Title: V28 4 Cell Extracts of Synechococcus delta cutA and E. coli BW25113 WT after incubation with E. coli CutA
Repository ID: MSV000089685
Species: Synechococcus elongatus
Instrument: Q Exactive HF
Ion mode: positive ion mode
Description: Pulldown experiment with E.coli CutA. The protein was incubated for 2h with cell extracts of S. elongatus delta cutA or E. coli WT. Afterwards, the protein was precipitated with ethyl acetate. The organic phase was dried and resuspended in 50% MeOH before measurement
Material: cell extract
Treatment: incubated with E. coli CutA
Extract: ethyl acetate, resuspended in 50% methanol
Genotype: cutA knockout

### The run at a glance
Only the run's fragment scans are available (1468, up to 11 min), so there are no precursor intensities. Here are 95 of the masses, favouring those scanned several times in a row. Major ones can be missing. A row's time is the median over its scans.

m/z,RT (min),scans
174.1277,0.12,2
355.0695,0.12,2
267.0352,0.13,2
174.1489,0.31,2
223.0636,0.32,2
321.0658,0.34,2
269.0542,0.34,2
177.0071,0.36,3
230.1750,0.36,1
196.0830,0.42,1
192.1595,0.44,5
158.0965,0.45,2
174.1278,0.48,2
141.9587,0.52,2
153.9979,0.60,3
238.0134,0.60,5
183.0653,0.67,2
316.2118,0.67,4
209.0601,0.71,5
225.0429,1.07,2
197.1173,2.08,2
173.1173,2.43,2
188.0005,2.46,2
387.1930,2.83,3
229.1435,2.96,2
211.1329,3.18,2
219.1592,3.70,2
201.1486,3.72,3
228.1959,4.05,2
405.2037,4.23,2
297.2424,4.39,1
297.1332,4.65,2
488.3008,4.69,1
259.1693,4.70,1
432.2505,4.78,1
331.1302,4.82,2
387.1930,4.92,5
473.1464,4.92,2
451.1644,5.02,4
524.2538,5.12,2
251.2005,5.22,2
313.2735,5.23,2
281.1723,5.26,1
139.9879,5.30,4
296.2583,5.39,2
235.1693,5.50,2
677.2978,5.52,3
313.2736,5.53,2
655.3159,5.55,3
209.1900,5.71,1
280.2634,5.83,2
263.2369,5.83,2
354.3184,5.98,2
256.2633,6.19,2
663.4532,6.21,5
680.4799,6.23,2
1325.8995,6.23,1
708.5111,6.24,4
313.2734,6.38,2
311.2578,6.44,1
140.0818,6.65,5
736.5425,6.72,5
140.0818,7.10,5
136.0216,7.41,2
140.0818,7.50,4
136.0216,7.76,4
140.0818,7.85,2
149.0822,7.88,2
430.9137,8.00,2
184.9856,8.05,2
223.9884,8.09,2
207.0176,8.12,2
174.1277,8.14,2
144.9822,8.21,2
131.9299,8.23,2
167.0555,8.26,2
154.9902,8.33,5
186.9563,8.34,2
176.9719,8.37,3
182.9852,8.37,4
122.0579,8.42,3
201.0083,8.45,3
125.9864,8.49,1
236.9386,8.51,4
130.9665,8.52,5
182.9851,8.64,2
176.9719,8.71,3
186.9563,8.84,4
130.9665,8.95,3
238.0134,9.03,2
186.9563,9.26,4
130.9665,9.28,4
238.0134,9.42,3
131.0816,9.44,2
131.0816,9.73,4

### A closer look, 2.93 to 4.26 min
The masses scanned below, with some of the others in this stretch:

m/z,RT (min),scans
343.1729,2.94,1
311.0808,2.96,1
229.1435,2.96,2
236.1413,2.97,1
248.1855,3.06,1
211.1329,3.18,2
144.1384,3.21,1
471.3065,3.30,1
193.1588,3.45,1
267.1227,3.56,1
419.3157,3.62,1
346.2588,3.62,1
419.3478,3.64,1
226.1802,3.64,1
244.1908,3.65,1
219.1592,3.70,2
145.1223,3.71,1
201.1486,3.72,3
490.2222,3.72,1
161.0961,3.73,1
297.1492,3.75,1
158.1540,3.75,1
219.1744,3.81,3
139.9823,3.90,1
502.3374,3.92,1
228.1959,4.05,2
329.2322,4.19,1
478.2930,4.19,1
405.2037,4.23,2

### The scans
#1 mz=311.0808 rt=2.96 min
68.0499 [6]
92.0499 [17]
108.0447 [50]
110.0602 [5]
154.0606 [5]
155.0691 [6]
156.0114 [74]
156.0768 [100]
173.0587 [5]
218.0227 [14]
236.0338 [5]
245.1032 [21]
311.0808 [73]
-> C12H14N4O4S, seen as [M+H]+. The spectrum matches Sulfadimethoxine, COc1cc(NS(=O)(=O)c2ccc(N)cc2)nc(OC)n1 (MSI level 2). Could also be Sulfadoxine (COc1ncnc(NS(=O)(=O)c2ccc(N)cc2)c1OC).
Peaks:
- 68.0499 C4H6N+
- 92.0499 C6H6N+
- 108.0447 C6H6NO+
- 110.0602 C6H8NO+
- 154.0606 C6H8N3O2+
- 156.0114 C6H6NO2S+
- 156.0768 C6H10N3O2+
- 218.0227 C6H8N3O4S+
- 245.1032 C12H13N4O2+
- 311.0808 C12H15N4O4S+ precursor

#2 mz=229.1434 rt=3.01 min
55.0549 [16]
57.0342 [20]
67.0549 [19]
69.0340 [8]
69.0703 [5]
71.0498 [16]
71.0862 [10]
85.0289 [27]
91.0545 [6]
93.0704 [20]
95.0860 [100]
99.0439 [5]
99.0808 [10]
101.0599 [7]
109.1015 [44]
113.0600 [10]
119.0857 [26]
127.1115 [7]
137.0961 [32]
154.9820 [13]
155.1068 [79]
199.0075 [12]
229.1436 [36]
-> Likely formula C12H20O4 ([M+H]+, ion C12H21O4+).
Peaks:
- 55.0549 C4H7+
- 57.0342 C3H5O+
- 67.0549 C5H7+
- 69.0340 C4H5O+
- 69.0703 C5H9+
- 71.0498 C4H7O+
- 71.0862 C5H11+
- 85.0289 C4H5O2+
- 91.0545 C7H7+
- 93.0704 C7H9+
- 95.0860 C7H11+
- 99.0439 C5H7O2+
- 99.0808 C6H11O+
- 101.0599 C5H9O2+
- 109.1015 C8H13+
- 113.0600 C6H9O2+
- 119.0857 C9H11+
- 127.1115 C8H15O+
- 137.0961 C9H13O+
- 155.1068 C9H15O2+
- 229.1436 C12H21O4+ precursor

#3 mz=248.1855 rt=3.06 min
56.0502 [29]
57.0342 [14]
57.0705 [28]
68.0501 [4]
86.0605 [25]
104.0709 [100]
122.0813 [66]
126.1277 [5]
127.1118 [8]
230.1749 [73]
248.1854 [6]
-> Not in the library, but it fragments like Thr-C8:0 (CCCCCCCC(=O)NC(C(=O)O)C(C)O) offset by +2.0157 = +H2. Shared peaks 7, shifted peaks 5. Ion C12H26NO4+, neutral C12H25NO4. The scaffold is a hypothesis.
Peaks:
- 56.0502 C3H6N+
- 57.0705 C4H9+
- 86.0605 C4H8NO+
- 104.0709 C4H10NO2+
- 122.0813 C4H12NO3+
- 127.1118 C8H15O+
- 230.1749 C12H24NO3+
- 248.1854 C12H26NO4+ precursor

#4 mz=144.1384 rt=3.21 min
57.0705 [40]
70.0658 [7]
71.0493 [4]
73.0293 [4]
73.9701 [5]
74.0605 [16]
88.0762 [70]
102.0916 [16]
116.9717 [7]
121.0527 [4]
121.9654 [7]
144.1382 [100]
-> Likely formula C8H17NO ([M+H]+, ion C8H18NO+).
Peaks:
- 57.0705 C4H9+
- 70.0658 C4H8N+
- 71.0493 C4H7O+
- 74.0605 C3H8NO+
- 88.0762 C4H10NO+
- 102.0916 C5H12NO+
- 144.1382 C8H18NO+ precursor

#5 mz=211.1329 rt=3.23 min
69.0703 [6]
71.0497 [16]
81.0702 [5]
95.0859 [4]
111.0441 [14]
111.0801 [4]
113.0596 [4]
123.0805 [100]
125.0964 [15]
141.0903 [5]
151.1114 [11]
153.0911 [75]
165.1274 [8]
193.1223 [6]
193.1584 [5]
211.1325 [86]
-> Ion formula C12H19O3+; adduct and structure open.
Peaks:
- 69.0703 C5H9+
- 71.0497 C4H7O+
- 81.0702 C6H9+
- 95.0859 C7H11+
- 111.0441 C6H7O2+
- 111.0801 C7H11O+
- 113.0596 C6H9O2+
- 123.0805 C8H11O+
- 125.0964 C8H13O+
- 151.1114 C10H15O+
- 153.0911 C9H13O2+
- 165.1274 C11H17O+
- 193.1223 C12H17O2+
- 211.1325 C12H19O3+ precursor

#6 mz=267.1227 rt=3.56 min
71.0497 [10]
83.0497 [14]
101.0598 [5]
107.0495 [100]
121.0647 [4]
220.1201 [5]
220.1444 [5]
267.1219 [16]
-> Ion formula C14H19O5+; adduct and structure open.
Peaks:
- 71.0497 C4H7O+
- 83.0497 C5H7O+
- 101.0598 C5H9O2+
- 107.0495 C7H7O+
- 121.0647 C8H9O+
- 267.1219 C14H19O5+ precursor

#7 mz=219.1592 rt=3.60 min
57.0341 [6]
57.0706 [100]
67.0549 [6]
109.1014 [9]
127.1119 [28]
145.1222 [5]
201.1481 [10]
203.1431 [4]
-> Lipid MG 8:0 (C11H22O4, [M+H]+), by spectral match. Branching and the place of the chain on the backbone are not determined.
Peaks:
- 57.0341 C3H5O+
- 57.0706 C4H9+
- 67.0549 C5H7+
- 109.1014 C8H13+
- 127.1119 C8H15O+
- 145.1222 C8H17O2+
- 201.1481 C11H21O3+

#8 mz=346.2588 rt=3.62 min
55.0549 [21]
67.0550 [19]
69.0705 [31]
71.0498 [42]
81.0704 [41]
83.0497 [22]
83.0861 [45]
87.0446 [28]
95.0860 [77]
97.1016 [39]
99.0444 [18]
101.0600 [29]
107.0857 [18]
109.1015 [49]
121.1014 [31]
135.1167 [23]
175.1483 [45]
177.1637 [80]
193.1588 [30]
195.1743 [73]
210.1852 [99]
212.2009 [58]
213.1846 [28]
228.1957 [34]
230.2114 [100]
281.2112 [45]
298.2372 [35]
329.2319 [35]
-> Ion formula C18H36NO5+; adduct and structure open.
Peaks:
- 55.0549 C4H7+
- 67.0550 C5H7+
- 69.0705 C5H9+
- 71.0498 C4H7O+
- 81.0704 C6H9+
- 83.0497 C5H7O+
- 83.0861 C6H11+
- 87.0446 C4H7O2+
- 95.0860 C7H11+
- 97.1016 C7H13+
- 99.0444 C5H7O2+
- 101.0600 C5H9O2+
- 107.0857 C8H11+
- 109.1015 C8H13+
- 121.1014 C9H13+
- 135.1167 C10H15+
- 175.1483 C13H19+
- 177.1637 C13H21+
- 195.1743 C13H23O+
- 210.1852 C13H24NO+
- 212.2009 C13H26NO+
- 213.1846 C13H25O2+
- 228.1957 C13H26NO2+
- 230.2114 C13H28NO2+
- 281.2112 C17H29O3+

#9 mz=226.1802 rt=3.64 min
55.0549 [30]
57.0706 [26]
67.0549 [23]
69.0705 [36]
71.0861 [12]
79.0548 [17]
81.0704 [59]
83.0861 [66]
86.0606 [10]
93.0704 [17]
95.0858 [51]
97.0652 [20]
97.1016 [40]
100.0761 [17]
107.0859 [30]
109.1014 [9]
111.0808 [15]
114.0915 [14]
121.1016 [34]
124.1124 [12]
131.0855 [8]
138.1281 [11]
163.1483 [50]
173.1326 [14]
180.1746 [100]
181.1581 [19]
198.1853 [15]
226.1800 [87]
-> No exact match. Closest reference: FA 13:1;O2 ([M+H-H2O]+ 227.1642), shifted by -0.9840 (+HN -O). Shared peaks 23, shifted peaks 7. Ion formula C13H24NO2+. Reads as O replaced by NH (such as acid to amide). The formula is firmer than the structure.
Peaks:
- 55.0549 C4H7+
- 57.0706 C4H9+
- 67.0549 C5H7+
- 69.0705 C5H9+
- 71.0861 C5H11+
- 79.0548 C6H7+
- 81.0704 C6H9+
- 83.0861 C6H11+
- 93.0704 C7H9+
- 95.0858 C7H11+
- 97.0652 C6H9O+
- 97.1016 C7H13+
- 100.0761 C5H10NO+
- 107.0859 C8H11+
- 109.1014 C8H13+
- 111.0808 C7H11O+
- 114.0915 C6H12NO+
- 121.1016 C9H13+
- 124.1124 C8H14N+
- 138.1281 C9H16N+
- 163.1483 C12H19+
- 180.1746 C12H22N+
- 226.1800 C13H24NO2+ precursor

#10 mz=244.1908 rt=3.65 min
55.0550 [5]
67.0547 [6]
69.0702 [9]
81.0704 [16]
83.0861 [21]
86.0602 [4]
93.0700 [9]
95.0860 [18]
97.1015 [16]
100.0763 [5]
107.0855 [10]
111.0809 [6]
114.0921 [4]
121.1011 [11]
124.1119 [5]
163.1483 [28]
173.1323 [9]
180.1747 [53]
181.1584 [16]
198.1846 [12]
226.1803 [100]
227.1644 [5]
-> Likely formula C13H25NO3 ([M+H]+, ion C13H26NO3+).
Peaks:
- 55.0550 C4H7+
- 67.0547 C5H7+
- 69.0702 C5H9+
- 81.0704 C6H9+
- 83.0861 C6H11+
- 86.0602 C4H8NO+
- 93.0700 C7H9+
- 95.0860 C7H11+
- 97.1015 C7H13+
- 100.0763 C5H10NO+
- 107.0855 C8H11+
- 111.0809 C7H11O+
- 114.0921 C6H12NO+
- 121.1011 C9H13+
- 124.1119 C8H14N+
- 163.1483 C12H19+
- 173.1323 C13H17+
- 180.1747 C12H22N+
- 181.1584 C12H21O+
- 226.1803 C13H24NO2+
- 227.1644 C13H23O3+
Structure candidates for C13H25NO3 [M+H]+, most likely first:
- 0.21 13-amino-13-oxotridecanoic acid, NC(=O)CCCCCCCCCCCC(=O)O (in silico)
- 0.79 something else

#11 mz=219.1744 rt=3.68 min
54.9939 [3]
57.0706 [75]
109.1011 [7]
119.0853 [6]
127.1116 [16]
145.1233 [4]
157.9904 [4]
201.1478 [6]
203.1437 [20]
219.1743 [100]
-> Likely formula C15H22O ([M+H]+, ion C15H23O+).
Peaks:
- 57.0706 C4H9+
- 109.1011 C8H13+
- 119.0853 C9H11+
- 127.1116 C8H15O+
- 203.1437 C14H19O+
- 219.1743 C15H23O+ precursor
Structure candidates for C15H22O [M+H]+, most likely first:
- 0.42 3,5-Di-tert-butylbenzaldehyde, CC(C)(C)c1cc(C=O)cc(C(C)(C)C)c1
- 0.58 something else

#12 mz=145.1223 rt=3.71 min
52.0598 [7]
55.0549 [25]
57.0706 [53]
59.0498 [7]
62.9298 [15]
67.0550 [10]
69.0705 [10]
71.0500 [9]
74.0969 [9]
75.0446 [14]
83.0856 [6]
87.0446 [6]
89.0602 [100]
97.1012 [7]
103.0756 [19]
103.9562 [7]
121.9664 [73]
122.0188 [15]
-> Ion formula C8H17O2+; adduct and structure open. Possibly formed in the source.
Peaks:
- 55.0549 C4H7+
- 57.0706 C4H9+
- 59.0498 C3H7O+
- 67.0550 C5H7+
- 69.0705 C5H9+
- 71.0500 C4H7O+
- 75.0446 C3H7O2+
- 83.0856 C6H11+
- 87.0446 C4H7O2+
- 97.1012 C7H13+
- 103.0756 C5H11O2+

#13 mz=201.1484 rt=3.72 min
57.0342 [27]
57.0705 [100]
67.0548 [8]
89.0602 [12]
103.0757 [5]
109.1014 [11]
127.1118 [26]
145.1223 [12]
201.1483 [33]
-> Appears at about the same time as scan 7, and the two masses fit one molecule, C11H22O4, as [M+H]+ there and [M+H-H2O]+ here. That would make the ion C11H21O3+.
Peaks:
- 57.0342 C3H5O+
- 57.0705 C4H9+
- 67.0548 C5H7+
- 103.0757 C5H11O2+
- 109.1014 C8H13+
- 127.1118 C8H15O+
- 145.1223 C8H17O2+
- 201.1483 C11H21O3+ precursor

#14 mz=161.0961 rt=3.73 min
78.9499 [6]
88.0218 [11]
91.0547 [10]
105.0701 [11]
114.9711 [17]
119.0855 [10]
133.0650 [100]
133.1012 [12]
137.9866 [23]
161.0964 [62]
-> Ion formula C11H13O+; adduct and structure open.
Peaks:
- 91.0547 C7H7+
- 105.0701 C8H9+
- 119.0855 C9H11+
- 133.0650 C9H9O+
- 133.1012 C10H13+
- 161.0964 C11H13O+ precursor
Structure candidates for C11H14O2 [M+H-H2O]+, most likely first:
- 0.07 3-(4-ethylphenyl)propanoic Acid, CCc1ccc(CCC(=O)O)cc1
- 0.06 Ethyl 3-phenylpropionate, CCOC(=O)CCc1ccccc1
- 0.87 something else

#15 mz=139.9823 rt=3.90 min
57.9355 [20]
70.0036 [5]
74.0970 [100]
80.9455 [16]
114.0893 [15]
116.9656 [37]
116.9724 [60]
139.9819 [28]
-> Likely inorganic or metal-containing ion.

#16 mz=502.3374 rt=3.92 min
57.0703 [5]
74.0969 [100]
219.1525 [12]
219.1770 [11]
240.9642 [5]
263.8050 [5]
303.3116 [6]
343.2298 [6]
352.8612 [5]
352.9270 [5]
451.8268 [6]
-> By mass alone: 74.0969 C4H12N+, 57.0703 C4H9+.

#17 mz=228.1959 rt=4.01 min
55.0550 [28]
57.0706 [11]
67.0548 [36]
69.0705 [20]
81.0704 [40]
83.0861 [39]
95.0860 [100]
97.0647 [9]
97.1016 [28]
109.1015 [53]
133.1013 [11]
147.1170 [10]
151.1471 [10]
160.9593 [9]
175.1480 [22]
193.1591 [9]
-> Ion formula C13H26NO2+; adduct and structure open.
Peaks:
- 55.0550 C4H7+
- 57.0706 C4H9+
- 67.0548 C5H7+
- 69.0705 C5H9+
- 81.0704 C6H9+
- 83.0861 C6H11+
- 95.0860 C7H11+
- 97.0647 C6H9O+
- 97.1016 C7H13+
- 109.1015 C8H13+
- 133.1013 C10H13+
- 147.1170 C11H15+
- 175.1480 C13H19+
- 193.1591 C13H21O+

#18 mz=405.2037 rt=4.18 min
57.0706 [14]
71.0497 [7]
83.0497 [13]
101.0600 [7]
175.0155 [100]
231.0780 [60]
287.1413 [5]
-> By mass alone: 101.0600 C5H9O2+, 83.0497 C5H7O+, 71.0497 C4H7O+. Candidate ion formulas, none certain: C24H30NaO4+, score 0.24.

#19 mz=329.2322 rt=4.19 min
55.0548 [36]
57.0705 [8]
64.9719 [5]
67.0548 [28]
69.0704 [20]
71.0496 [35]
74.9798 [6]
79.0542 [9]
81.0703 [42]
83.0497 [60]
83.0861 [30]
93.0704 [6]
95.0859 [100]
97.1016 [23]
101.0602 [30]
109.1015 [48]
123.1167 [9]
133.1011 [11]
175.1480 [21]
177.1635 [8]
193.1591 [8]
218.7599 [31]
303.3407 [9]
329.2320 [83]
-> Ion formula C18H33O5+; adduct and structure open.
Peaks:
- 55.0548 C4H7+
- 57.0705 C4H9+
- 67.0548 C5H7+
- 69.0704 C5H9+
- 71.0496 C4H7O+
- 79.0542 C6H7+
- 81.0703 C6H9+
- 83.0497 C5H7O+
- 83.0861 C6H11+
- 93.0704 C7H9+
- 95.0859 C7H11+
- 97.1016 C7H13+
- 101.0602 C5H9O2+
- 109.1015 C8H13+
- 123.1167 C9H15+
- 133.1011 C10H13+
- 175.1480 C13H19+
- 177.1635 C13H21+
- 193.1591 C13H21O+
- 329.2320 C18H33O5+ precursor

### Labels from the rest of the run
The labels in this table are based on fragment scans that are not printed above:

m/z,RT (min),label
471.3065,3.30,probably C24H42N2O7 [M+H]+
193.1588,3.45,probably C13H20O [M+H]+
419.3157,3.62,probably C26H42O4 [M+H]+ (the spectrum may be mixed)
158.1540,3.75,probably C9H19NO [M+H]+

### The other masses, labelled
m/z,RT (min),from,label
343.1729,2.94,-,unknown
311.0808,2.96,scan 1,"putatively Sulfadimethoxine or an isomer, C12H14N4O4S [M+H]+, often an added standard"
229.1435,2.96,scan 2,probably C12H20O4 [M+H]+
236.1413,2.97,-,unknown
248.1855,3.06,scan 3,C12H26NO4+
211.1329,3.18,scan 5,C12H19O3+
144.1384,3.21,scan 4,probably C8H17NO [M+H]+
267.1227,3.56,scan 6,C14H19O5+
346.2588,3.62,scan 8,C18H36NO5+
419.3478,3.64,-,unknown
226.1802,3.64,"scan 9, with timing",probably [M+H-H2O]+ of the molecule that gives 244.1908 (C13H25NO3)
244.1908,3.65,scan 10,probably C13H25NO3 [M+H]+
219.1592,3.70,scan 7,"putatively MG 8:0, C11H22O4 [M+H]+"
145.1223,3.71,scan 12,C8H17O2+
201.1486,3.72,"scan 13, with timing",probably [M+H-H2O]+ of the molecule that gives 219.1592 (putatively MG 8:0)
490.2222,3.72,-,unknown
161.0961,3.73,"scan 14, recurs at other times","C11H13O+ (perhaps background, or a peak's tail)"
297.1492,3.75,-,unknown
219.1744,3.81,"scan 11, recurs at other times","probably C15H22O [M+H]+ (perhaps background, or a peak's tail)"
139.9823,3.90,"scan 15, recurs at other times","probably an inorganic or metal-containing ion (perhaps background, or a peak's tail)"
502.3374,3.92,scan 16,unknown
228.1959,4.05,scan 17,C13H26NO2+
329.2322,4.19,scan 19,C18H33O5+
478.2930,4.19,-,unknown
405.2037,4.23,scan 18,unknown

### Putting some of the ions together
- At 3.65 min, 2 masses probably come from one molecule, C13H25NO3: 244.1908 [M+H]+ and 226.1802 [M+H-H2O]+.
- At 3.70 min, 2 masses probably come from one molecule, putatively MG 8:0 (C11H22O4): 219.1592 [M+H]+ and 201.1486 [M+H-H2O]+.